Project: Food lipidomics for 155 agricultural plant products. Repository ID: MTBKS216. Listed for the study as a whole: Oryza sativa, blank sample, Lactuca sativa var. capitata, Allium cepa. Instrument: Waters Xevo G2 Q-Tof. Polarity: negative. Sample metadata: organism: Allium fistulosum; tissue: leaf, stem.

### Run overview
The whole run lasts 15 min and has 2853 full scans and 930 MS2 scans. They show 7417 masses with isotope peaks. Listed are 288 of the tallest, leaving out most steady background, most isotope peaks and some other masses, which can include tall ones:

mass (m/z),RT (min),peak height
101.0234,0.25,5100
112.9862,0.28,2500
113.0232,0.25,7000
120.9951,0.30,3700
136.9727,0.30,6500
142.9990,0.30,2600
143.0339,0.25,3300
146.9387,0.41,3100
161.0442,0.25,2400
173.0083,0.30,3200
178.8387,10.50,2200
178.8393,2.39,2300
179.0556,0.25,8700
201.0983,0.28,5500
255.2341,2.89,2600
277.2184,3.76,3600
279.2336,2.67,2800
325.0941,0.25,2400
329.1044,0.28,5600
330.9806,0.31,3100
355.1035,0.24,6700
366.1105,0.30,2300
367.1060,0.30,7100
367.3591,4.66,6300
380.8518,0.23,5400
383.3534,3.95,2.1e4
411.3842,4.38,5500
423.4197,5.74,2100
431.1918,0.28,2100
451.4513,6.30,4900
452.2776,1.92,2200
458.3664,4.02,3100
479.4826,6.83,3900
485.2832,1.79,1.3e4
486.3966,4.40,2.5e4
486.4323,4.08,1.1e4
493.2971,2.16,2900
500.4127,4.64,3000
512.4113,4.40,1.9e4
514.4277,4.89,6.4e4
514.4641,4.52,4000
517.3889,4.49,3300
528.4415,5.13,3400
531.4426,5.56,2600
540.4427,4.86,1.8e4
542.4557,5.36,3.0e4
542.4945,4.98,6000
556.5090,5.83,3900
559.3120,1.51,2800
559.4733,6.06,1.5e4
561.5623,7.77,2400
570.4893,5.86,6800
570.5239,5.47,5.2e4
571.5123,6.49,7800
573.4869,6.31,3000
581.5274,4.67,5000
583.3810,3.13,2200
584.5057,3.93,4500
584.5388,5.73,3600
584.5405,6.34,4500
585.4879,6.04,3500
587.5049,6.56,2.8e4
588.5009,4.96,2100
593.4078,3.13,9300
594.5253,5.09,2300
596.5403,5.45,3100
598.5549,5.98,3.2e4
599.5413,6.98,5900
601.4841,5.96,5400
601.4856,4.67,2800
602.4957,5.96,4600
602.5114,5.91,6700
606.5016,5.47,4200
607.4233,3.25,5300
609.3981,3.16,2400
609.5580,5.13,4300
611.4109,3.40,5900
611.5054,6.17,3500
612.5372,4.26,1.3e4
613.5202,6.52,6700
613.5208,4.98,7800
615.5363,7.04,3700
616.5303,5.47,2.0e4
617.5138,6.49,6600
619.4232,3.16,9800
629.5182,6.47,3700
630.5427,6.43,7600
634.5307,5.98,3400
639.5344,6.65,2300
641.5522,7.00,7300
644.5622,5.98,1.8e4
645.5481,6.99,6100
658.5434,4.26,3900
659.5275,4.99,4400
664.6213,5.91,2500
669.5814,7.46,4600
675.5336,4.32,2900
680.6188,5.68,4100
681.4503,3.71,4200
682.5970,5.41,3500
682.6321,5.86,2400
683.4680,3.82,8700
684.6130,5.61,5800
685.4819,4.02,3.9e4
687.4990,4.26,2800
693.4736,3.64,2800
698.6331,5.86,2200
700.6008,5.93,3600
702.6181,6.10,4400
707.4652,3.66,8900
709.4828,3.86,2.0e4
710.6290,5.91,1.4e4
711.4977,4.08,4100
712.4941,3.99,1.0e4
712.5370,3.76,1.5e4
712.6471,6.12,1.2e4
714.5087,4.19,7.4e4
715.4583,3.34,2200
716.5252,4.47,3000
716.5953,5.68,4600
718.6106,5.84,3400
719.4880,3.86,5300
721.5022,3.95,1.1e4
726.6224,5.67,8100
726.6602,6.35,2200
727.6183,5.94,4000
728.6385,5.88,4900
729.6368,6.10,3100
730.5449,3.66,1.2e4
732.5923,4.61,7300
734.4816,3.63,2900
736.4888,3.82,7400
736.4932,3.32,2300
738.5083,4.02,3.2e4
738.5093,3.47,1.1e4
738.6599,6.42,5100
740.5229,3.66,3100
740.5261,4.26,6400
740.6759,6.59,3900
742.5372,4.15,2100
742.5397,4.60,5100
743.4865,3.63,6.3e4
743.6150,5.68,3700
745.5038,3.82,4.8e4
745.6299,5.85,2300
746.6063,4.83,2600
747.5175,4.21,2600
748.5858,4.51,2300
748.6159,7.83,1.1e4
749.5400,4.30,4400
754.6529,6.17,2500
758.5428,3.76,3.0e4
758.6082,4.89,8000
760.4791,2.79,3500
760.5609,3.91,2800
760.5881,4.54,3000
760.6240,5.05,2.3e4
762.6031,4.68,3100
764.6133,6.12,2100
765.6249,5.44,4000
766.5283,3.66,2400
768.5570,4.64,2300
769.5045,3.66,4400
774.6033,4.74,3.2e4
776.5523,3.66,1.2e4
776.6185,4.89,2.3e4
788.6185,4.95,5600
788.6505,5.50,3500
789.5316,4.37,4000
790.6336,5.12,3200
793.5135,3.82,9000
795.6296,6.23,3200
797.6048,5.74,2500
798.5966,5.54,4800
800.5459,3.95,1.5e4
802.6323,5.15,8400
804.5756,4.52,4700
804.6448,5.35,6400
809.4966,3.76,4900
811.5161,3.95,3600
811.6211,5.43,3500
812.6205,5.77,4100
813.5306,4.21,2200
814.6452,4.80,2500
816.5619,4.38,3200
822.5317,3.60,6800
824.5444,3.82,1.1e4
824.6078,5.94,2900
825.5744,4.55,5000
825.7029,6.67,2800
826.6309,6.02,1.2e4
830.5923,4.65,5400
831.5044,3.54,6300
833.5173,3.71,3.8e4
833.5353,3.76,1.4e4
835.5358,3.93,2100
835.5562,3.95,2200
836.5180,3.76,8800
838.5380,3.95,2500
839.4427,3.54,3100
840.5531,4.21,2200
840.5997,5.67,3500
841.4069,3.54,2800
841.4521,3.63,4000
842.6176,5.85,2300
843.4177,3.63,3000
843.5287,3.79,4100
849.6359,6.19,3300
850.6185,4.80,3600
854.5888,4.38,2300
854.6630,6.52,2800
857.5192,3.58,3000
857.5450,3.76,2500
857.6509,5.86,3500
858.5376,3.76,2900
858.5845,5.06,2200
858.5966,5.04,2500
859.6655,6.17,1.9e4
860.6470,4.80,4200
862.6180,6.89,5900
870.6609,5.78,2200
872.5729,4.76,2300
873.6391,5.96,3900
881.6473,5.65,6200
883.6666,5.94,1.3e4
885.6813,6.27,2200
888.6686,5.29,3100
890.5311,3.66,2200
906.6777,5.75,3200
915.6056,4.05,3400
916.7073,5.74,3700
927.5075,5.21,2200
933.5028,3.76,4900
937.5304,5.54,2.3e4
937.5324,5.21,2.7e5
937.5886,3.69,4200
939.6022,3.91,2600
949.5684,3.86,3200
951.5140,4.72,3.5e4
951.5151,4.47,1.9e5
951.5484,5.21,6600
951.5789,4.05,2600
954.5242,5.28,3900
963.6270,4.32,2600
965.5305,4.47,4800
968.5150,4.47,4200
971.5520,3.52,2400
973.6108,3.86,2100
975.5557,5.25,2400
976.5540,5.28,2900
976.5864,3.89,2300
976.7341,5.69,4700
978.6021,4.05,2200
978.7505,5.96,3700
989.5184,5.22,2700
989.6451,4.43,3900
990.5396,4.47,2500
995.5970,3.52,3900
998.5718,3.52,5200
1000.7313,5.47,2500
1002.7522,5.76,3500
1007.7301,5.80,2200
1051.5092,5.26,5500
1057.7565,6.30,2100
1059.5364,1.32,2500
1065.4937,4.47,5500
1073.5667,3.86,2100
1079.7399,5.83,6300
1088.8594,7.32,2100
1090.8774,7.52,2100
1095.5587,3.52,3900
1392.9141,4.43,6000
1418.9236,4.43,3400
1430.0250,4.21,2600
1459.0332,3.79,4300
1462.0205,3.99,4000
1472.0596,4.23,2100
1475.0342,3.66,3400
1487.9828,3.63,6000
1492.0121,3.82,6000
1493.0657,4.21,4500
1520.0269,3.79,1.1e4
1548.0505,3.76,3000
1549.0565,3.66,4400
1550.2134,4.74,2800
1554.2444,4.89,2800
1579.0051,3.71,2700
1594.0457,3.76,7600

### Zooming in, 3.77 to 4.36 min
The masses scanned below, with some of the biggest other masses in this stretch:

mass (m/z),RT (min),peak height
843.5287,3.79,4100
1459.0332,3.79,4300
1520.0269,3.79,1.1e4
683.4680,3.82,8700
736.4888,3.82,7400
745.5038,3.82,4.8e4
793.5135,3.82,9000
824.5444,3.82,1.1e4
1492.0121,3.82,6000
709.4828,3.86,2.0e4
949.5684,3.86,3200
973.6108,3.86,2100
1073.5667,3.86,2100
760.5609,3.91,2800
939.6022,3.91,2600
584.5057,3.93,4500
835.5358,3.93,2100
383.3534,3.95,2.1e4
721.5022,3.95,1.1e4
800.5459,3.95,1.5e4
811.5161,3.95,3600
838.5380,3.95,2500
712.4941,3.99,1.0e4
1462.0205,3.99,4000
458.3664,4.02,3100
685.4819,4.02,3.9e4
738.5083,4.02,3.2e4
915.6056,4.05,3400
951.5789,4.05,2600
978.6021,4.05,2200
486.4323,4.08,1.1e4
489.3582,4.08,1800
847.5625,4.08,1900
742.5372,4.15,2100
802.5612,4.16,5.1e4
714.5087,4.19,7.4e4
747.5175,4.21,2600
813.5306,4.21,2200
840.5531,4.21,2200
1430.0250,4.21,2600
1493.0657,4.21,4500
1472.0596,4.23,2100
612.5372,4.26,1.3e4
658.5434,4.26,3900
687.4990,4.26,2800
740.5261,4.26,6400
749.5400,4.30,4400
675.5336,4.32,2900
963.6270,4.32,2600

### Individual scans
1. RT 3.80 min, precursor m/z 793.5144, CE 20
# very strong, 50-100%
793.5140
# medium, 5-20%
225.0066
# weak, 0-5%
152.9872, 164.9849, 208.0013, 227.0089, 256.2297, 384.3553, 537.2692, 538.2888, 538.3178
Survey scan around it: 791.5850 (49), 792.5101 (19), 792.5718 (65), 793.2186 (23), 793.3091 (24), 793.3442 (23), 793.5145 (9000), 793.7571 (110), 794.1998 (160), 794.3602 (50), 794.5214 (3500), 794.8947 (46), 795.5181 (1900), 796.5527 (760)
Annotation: Fragments are those of a sulfoquinovosyldiacylglycerol. Mass fits SQDG 32:0, C41H78O12S, as [M-H]-. Only the total of carbons and double bonds is known.

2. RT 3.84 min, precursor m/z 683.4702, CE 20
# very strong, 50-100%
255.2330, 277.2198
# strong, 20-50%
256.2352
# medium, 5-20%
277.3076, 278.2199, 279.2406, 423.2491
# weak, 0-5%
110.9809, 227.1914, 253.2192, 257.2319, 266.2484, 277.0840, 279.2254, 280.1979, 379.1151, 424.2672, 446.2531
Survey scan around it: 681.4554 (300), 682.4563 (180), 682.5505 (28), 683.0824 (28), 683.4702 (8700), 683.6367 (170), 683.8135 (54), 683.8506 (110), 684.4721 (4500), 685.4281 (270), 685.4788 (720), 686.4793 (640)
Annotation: The ion is C38H68O8P-. A better scan would help confirm this.

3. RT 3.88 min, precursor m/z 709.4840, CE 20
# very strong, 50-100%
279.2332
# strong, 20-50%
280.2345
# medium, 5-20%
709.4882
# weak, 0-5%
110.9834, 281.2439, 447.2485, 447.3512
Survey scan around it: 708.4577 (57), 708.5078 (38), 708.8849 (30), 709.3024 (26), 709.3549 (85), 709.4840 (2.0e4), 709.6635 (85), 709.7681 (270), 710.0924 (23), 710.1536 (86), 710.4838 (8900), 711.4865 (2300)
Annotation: Tentatively CCCCCC=CCC=CCCCCCCCC(=O)OCC(COP(=O)(O)OC)OC(=O)CCCCCCCC=CCC=CCCCCC or a related isomer (C40H71O8P, [M-H]-). A better scan would help confirm this.

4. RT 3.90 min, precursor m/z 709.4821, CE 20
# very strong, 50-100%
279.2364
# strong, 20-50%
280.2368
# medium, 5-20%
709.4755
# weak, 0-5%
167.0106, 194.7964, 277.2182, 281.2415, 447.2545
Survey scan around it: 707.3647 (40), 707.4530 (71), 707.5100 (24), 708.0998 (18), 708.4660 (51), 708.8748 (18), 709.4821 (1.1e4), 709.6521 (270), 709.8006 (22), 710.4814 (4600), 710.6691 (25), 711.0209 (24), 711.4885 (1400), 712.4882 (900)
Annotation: Ion formula probably C40H70O8P-. A better scan would help confirm this. Some main peaks are unassigned, so the spectrum may be mixed.

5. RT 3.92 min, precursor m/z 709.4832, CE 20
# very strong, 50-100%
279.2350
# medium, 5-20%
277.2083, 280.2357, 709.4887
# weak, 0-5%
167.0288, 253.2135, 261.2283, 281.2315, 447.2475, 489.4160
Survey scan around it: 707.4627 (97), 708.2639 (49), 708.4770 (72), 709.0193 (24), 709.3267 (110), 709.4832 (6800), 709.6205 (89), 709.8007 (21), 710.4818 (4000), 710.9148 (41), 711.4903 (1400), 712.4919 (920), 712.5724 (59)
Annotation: The ion is C40H70O8P-. A better scan would help confirm this.

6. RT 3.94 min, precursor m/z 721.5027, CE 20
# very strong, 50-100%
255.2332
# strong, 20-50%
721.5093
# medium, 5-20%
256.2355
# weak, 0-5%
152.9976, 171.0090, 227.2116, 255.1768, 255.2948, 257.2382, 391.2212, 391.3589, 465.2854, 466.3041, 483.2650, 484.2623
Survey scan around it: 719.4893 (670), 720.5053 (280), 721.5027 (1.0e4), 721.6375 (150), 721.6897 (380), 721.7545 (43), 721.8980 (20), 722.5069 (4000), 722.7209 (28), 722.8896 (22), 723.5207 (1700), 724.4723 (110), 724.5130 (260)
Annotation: C38H75O10P, seen as [M-H]-: PG 16:0_16:0. The spectrum gives chain length, not branching or attachment site.

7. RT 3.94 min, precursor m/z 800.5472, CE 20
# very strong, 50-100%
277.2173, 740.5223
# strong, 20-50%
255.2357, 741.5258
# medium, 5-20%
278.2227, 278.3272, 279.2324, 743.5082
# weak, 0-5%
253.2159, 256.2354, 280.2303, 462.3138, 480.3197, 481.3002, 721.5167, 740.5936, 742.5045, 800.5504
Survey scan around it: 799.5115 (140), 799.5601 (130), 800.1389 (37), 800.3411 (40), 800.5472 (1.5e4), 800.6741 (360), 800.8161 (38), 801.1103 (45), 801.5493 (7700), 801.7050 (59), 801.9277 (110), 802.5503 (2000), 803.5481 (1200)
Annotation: Likely formula C42H78NO8P ([M+HCOO]-, ion C43H79NO10P-). Class: Glycerophospholipids.

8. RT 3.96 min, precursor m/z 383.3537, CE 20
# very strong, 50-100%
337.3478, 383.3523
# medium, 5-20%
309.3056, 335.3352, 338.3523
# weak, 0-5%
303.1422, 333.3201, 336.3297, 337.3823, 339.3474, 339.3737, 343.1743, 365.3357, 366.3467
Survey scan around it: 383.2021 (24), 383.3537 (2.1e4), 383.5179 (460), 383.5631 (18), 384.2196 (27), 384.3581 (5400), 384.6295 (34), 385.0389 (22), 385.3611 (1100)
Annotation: The ion is C24H47O3-. A better scan would help confirm this.

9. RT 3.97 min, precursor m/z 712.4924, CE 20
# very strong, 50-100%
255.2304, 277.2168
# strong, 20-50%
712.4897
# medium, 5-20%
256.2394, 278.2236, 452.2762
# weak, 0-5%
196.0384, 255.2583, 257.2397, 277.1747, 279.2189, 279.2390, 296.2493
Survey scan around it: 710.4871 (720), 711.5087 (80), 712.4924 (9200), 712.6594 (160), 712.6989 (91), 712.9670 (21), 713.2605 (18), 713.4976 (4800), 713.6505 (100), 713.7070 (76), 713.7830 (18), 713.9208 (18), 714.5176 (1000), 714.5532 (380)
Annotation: Likely formula C39H72NO8P ([M-H]-, ion C39H71NO8P-). Class: Glycerophospholipids.

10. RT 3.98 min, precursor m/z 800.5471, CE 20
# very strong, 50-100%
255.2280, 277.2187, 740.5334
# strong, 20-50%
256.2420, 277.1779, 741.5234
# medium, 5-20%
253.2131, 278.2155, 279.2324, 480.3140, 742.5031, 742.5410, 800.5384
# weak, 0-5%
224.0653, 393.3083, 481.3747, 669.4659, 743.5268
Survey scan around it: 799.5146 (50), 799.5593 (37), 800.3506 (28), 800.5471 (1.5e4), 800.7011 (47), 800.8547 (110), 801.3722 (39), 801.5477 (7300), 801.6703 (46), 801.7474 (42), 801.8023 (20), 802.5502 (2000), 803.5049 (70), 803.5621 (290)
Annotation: Likely formula C42H78NO8P ([M+HCOO]-, ion C43H79NO10P-).

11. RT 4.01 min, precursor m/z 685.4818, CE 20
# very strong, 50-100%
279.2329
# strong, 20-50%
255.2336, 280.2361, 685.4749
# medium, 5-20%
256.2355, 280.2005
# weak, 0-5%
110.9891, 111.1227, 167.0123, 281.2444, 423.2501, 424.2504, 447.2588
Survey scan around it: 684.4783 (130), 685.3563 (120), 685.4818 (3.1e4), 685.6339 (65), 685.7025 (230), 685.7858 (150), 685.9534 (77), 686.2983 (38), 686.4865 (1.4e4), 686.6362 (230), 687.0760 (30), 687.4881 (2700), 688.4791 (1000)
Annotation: Likely formula C38H71O8P ([M-H]-, ion C38H70O8P-).
Chance of each structure for C38H71O8P [M-H]-: CCCCCC=CCC=CCCCCCCCC(=O)OCC(COP(=O)(O)OC)OC(=O)CCCCCCCCCCCCCCC (in silico), p=13% | CCCCCCC=CCCCCCCCC(=O)OCC(COP(=O)(O)OC)OC(=O)CCCCCCCC=CCCCCCCCC, p=11% | CCCCCCCC=CCCCCCCCC(=O)OCC(COP(=O)(O)OC)OC(=O)CCCCCCCC=CCCCCCCC, p=4% | other, p=72%

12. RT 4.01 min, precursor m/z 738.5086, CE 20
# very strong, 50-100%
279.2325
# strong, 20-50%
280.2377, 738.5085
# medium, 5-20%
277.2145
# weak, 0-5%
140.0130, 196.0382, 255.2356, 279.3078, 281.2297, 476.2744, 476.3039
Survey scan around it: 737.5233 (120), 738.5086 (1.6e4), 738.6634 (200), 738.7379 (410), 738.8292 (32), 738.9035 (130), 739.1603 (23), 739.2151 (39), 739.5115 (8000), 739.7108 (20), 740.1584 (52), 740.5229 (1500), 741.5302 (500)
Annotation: phosphatidylethanolamine; PE 18:2_18:2; C41H74NO8P; [M-H]-.

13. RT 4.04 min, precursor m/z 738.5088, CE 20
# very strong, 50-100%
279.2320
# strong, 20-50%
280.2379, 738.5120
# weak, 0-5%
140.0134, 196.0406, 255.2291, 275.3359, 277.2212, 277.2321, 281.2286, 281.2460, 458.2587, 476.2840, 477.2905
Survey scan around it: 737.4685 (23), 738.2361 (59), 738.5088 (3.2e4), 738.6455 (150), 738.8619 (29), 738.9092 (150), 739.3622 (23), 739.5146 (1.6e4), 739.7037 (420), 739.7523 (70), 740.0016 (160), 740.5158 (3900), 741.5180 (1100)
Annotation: Likely formula C41H74NO8P ([M-H]-, ion C41H73NO8P-). A better scan would help confirm this.

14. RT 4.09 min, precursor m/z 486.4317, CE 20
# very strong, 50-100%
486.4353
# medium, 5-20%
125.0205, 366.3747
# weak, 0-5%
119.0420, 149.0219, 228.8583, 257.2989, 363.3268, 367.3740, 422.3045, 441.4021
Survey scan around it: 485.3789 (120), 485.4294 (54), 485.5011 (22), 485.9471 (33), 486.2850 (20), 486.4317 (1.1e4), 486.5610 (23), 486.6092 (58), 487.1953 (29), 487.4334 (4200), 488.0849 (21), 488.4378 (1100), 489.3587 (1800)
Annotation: The ion is C32H56NO2-. A better scan would help confirm this.

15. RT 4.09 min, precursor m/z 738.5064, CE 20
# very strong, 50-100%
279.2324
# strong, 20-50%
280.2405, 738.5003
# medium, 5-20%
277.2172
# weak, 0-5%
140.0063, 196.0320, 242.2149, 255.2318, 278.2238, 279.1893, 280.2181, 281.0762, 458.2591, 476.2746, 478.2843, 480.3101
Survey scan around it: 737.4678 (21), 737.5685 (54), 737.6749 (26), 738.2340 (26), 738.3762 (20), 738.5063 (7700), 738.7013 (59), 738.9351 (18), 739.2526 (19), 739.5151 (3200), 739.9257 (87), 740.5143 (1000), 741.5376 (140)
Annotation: Likely formula C41H74NO8P ([M-H]-, ion C41H73NO8P-). A better scan would help confirm this.

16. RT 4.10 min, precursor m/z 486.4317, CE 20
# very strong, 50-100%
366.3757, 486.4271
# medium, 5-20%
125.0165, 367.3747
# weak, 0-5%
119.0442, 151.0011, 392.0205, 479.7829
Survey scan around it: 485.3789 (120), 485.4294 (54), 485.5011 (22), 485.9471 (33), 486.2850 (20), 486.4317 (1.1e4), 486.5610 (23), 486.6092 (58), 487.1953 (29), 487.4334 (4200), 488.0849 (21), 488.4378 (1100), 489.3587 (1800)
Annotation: Tentative formulas, best first: C32H56NO2- 0.62. Top candidate: [M-H]- of C32H57NO2.

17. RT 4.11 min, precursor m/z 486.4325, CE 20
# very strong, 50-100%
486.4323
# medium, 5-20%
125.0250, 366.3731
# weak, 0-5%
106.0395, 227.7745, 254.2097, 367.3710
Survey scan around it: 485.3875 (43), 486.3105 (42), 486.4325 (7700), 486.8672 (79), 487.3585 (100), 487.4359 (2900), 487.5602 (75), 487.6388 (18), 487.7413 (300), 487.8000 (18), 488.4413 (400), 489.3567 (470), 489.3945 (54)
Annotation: Tentatively N-Tetracosanoyltyramine, CCCCCCCCCCCCCCCCCCCCCCCC(=O)NCCc1ccc(O)cc1 or a related isomer (C32H57NO2, [M-H]-).

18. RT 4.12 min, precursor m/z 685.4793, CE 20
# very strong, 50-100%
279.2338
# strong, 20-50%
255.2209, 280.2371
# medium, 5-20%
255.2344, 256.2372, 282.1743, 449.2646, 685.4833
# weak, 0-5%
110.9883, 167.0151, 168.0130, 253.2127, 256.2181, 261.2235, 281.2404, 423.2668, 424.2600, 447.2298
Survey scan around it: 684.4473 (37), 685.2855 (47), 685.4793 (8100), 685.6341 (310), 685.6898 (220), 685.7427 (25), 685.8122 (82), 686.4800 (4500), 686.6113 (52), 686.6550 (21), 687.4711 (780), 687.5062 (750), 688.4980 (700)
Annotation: Likely formula C38H71O8P ([M-H]-, ion C38H70O8P-).
Chance of each structure for C38H71O8P [M-H]-: CCCCCC=CCC=CCCCCCCCC(=O)OCC(COP(=O)(O)OC)OC(=O)CCCCCCCCCCCCCCC (in silico), p=13% | CCCCCCC=CCCCCCCCC(=O)OCC(COP(=O)(O)OC)OC(=O)CCCCCCCC=CCCCCCCCC, p=11% | CCCCCCCC=CCCCCCCCC(=O)OCC(COP(=O)(O)OC)OC(=O)CCCCCCCC=CCCCCCCC, p=4% | other, p=72%

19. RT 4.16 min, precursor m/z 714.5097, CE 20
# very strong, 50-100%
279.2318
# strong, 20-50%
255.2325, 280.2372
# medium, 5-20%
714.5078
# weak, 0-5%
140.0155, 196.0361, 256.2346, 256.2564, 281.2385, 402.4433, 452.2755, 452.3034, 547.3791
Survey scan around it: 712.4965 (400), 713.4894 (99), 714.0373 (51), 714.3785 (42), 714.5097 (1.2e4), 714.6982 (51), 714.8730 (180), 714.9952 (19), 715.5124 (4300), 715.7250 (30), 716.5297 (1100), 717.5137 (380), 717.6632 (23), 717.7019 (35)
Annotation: Likely formula C39H74NO8P ([M-H]-, ion C39H73NO8P-). Class: Glycerophospholipids.

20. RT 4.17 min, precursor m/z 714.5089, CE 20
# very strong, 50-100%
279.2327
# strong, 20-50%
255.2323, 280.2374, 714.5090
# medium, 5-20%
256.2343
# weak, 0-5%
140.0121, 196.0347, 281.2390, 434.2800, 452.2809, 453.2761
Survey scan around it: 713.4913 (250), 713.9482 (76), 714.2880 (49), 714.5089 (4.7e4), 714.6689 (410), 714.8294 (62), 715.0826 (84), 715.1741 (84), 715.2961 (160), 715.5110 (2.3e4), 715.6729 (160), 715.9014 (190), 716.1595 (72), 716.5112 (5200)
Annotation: Fragments are those of a phosphatidylethanolamine. Mass fits PE 16:0_18:2, C39H74NO8P, as [M-H]-.

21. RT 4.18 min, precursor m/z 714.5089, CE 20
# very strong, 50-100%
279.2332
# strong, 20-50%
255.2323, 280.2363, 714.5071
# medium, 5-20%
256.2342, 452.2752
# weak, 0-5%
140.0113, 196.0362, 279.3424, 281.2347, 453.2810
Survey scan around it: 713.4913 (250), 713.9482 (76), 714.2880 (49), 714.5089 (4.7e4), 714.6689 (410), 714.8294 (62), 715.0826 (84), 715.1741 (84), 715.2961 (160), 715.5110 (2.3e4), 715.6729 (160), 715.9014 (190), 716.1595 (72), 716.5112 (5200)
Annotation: PE 16:0_18:2, C39H74NO8P, [M-H]-; phosphatidylethanolamine by its class-specific fragments.

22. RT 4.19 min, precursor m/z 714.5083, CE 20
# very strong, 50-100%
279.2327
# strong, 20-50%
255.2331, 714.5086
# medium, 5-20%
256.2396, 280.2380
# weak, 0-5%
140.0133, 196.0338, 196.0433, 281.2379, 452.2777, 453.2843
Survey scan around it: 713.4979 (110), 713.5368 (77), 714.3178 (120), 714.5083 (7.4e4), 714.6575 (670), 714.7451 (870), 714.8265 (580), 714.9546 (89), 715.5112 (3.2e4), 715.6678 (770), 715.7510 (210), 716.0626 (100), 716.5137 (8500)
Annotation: Likely formula C39H74NO8P ([M-H]-, ion C39H73NO8P-).

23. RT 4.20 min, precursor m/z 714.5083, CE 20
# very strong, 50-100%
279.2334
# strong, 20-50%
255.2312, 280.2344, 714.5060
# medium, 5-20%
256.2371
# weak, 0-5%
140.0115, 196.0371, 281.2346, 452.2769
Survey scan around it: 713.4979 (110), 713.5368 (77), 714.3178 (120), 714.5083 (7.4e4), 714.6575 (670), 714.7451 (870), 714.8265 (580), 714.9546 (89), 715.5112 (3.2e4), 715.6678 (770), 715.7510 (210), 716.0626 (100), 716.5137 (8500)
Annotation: PE 16:0_18:2, C39H74NO8P, [M-H]-; phosphatidylethanolamine by its class-specific fragments.

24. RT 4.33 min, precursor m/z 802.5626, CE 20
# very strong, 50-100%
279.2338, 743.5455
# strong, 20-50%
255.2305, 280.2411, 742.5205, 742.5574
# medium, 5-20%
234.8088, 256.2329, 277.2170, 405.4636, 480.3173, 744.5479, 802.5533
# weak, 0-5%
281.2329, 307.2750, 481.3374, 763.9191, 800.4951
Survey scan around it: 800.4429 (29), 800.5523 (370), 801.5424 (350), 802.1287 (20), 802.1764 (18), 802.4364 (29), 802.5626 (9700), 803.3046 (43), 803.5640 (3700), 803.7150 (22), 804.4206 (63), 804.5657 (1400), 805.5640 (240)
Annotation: Likely the lipid PC 34:2 (C42H80NO8P, [M+HCOO]-).

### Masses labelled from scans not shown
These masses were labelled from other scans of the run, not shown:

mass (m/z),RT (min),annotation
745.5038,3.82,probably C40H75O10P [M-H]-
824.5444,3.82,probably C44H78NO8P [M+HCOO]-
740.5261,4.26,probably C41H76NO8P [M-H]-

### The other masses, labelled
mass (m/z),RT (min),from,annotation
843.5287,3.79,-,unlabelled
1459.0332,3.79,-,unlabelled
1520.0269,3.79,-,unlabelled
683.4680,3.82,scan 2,probably C38H68O8P-
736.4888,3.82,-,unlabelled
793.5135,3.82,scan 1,"SQDG 32:0, C41H78O12S [M-H]-"
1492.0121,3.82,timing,probably [2M-H]- of the molecule that gives 745.5038 (C40H75O10P)
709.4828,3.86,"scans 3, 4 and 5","tentatively CCCCCC=CCC=CCCCCCCCC(=O)OCC(COP(=O)(O)OC)OC(=O)CCCCCCCC=CCC=CCCCCC or an isomer, C40H71O8P [M-H]-"
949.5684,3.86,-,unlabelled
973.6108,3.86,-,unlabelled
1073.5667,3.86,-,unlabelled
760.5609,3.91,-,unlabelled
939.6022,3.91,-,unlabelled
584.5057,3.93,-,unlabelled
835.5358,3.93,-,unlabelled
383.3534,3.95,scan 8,probably C24H47O3-
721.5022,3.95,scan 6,"putatively PG 16:0_16:0 or its isomer BMP, C38H75O10P [M-H]-"
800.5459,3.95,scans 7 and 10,probably C42H78NO8P [M+HCOO]-
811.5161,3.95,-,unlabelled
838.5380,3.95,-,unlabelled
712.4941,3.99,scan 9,probably C39H72NO8P [M-H]-
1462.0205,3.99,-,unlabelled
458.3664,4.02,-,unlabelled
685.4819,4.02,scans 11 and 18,probably C38H71O8P [M-H]-
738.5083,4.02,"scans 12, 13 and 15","PE 18:2_18:2, C41H74NO8P [M-H]-"
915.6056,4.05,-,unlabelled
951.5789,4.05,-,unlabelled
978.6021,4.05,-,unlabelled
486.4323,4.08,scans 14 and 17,"tentatively N-Tetracosanoyltyramine or an isomer, C32H57NO2 [M-H]-"
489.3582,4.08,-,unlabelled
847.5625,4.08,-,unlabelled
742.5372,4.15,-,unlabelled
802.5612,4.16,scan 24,"likely PC 34:2, C42H80NO8P [M+HCOO]-"
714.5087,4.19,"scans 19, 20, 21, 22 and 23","PE 16:0_18:2, C39H74NO8P [M-H]-"
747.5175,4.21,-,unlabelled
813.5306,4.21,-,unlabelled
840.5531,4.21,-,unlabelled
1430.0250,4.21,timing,probably [2M-H]- of the molecule that gives 714.5087 (PE 16:0_18:2)
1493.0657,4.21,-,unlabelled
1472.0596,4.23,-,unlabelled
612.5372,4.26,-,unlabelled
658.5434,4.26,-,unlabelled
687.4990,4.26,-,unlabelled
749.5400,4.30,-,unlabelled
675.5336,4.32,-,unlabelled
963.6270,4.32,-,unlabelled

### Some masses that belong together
- At 3.82 min, 2 masses probably come from one molecule, C40H75O10P: 745.5038 [M-H]- and 1492.0121 [2M-H]-.
- At 4.19 min, 2 masses probably come from one molecule, PE 16:0_18:2 (C39H74NO8P): 714.5087 [M-H]- and 1430.0250 [2M-H]-.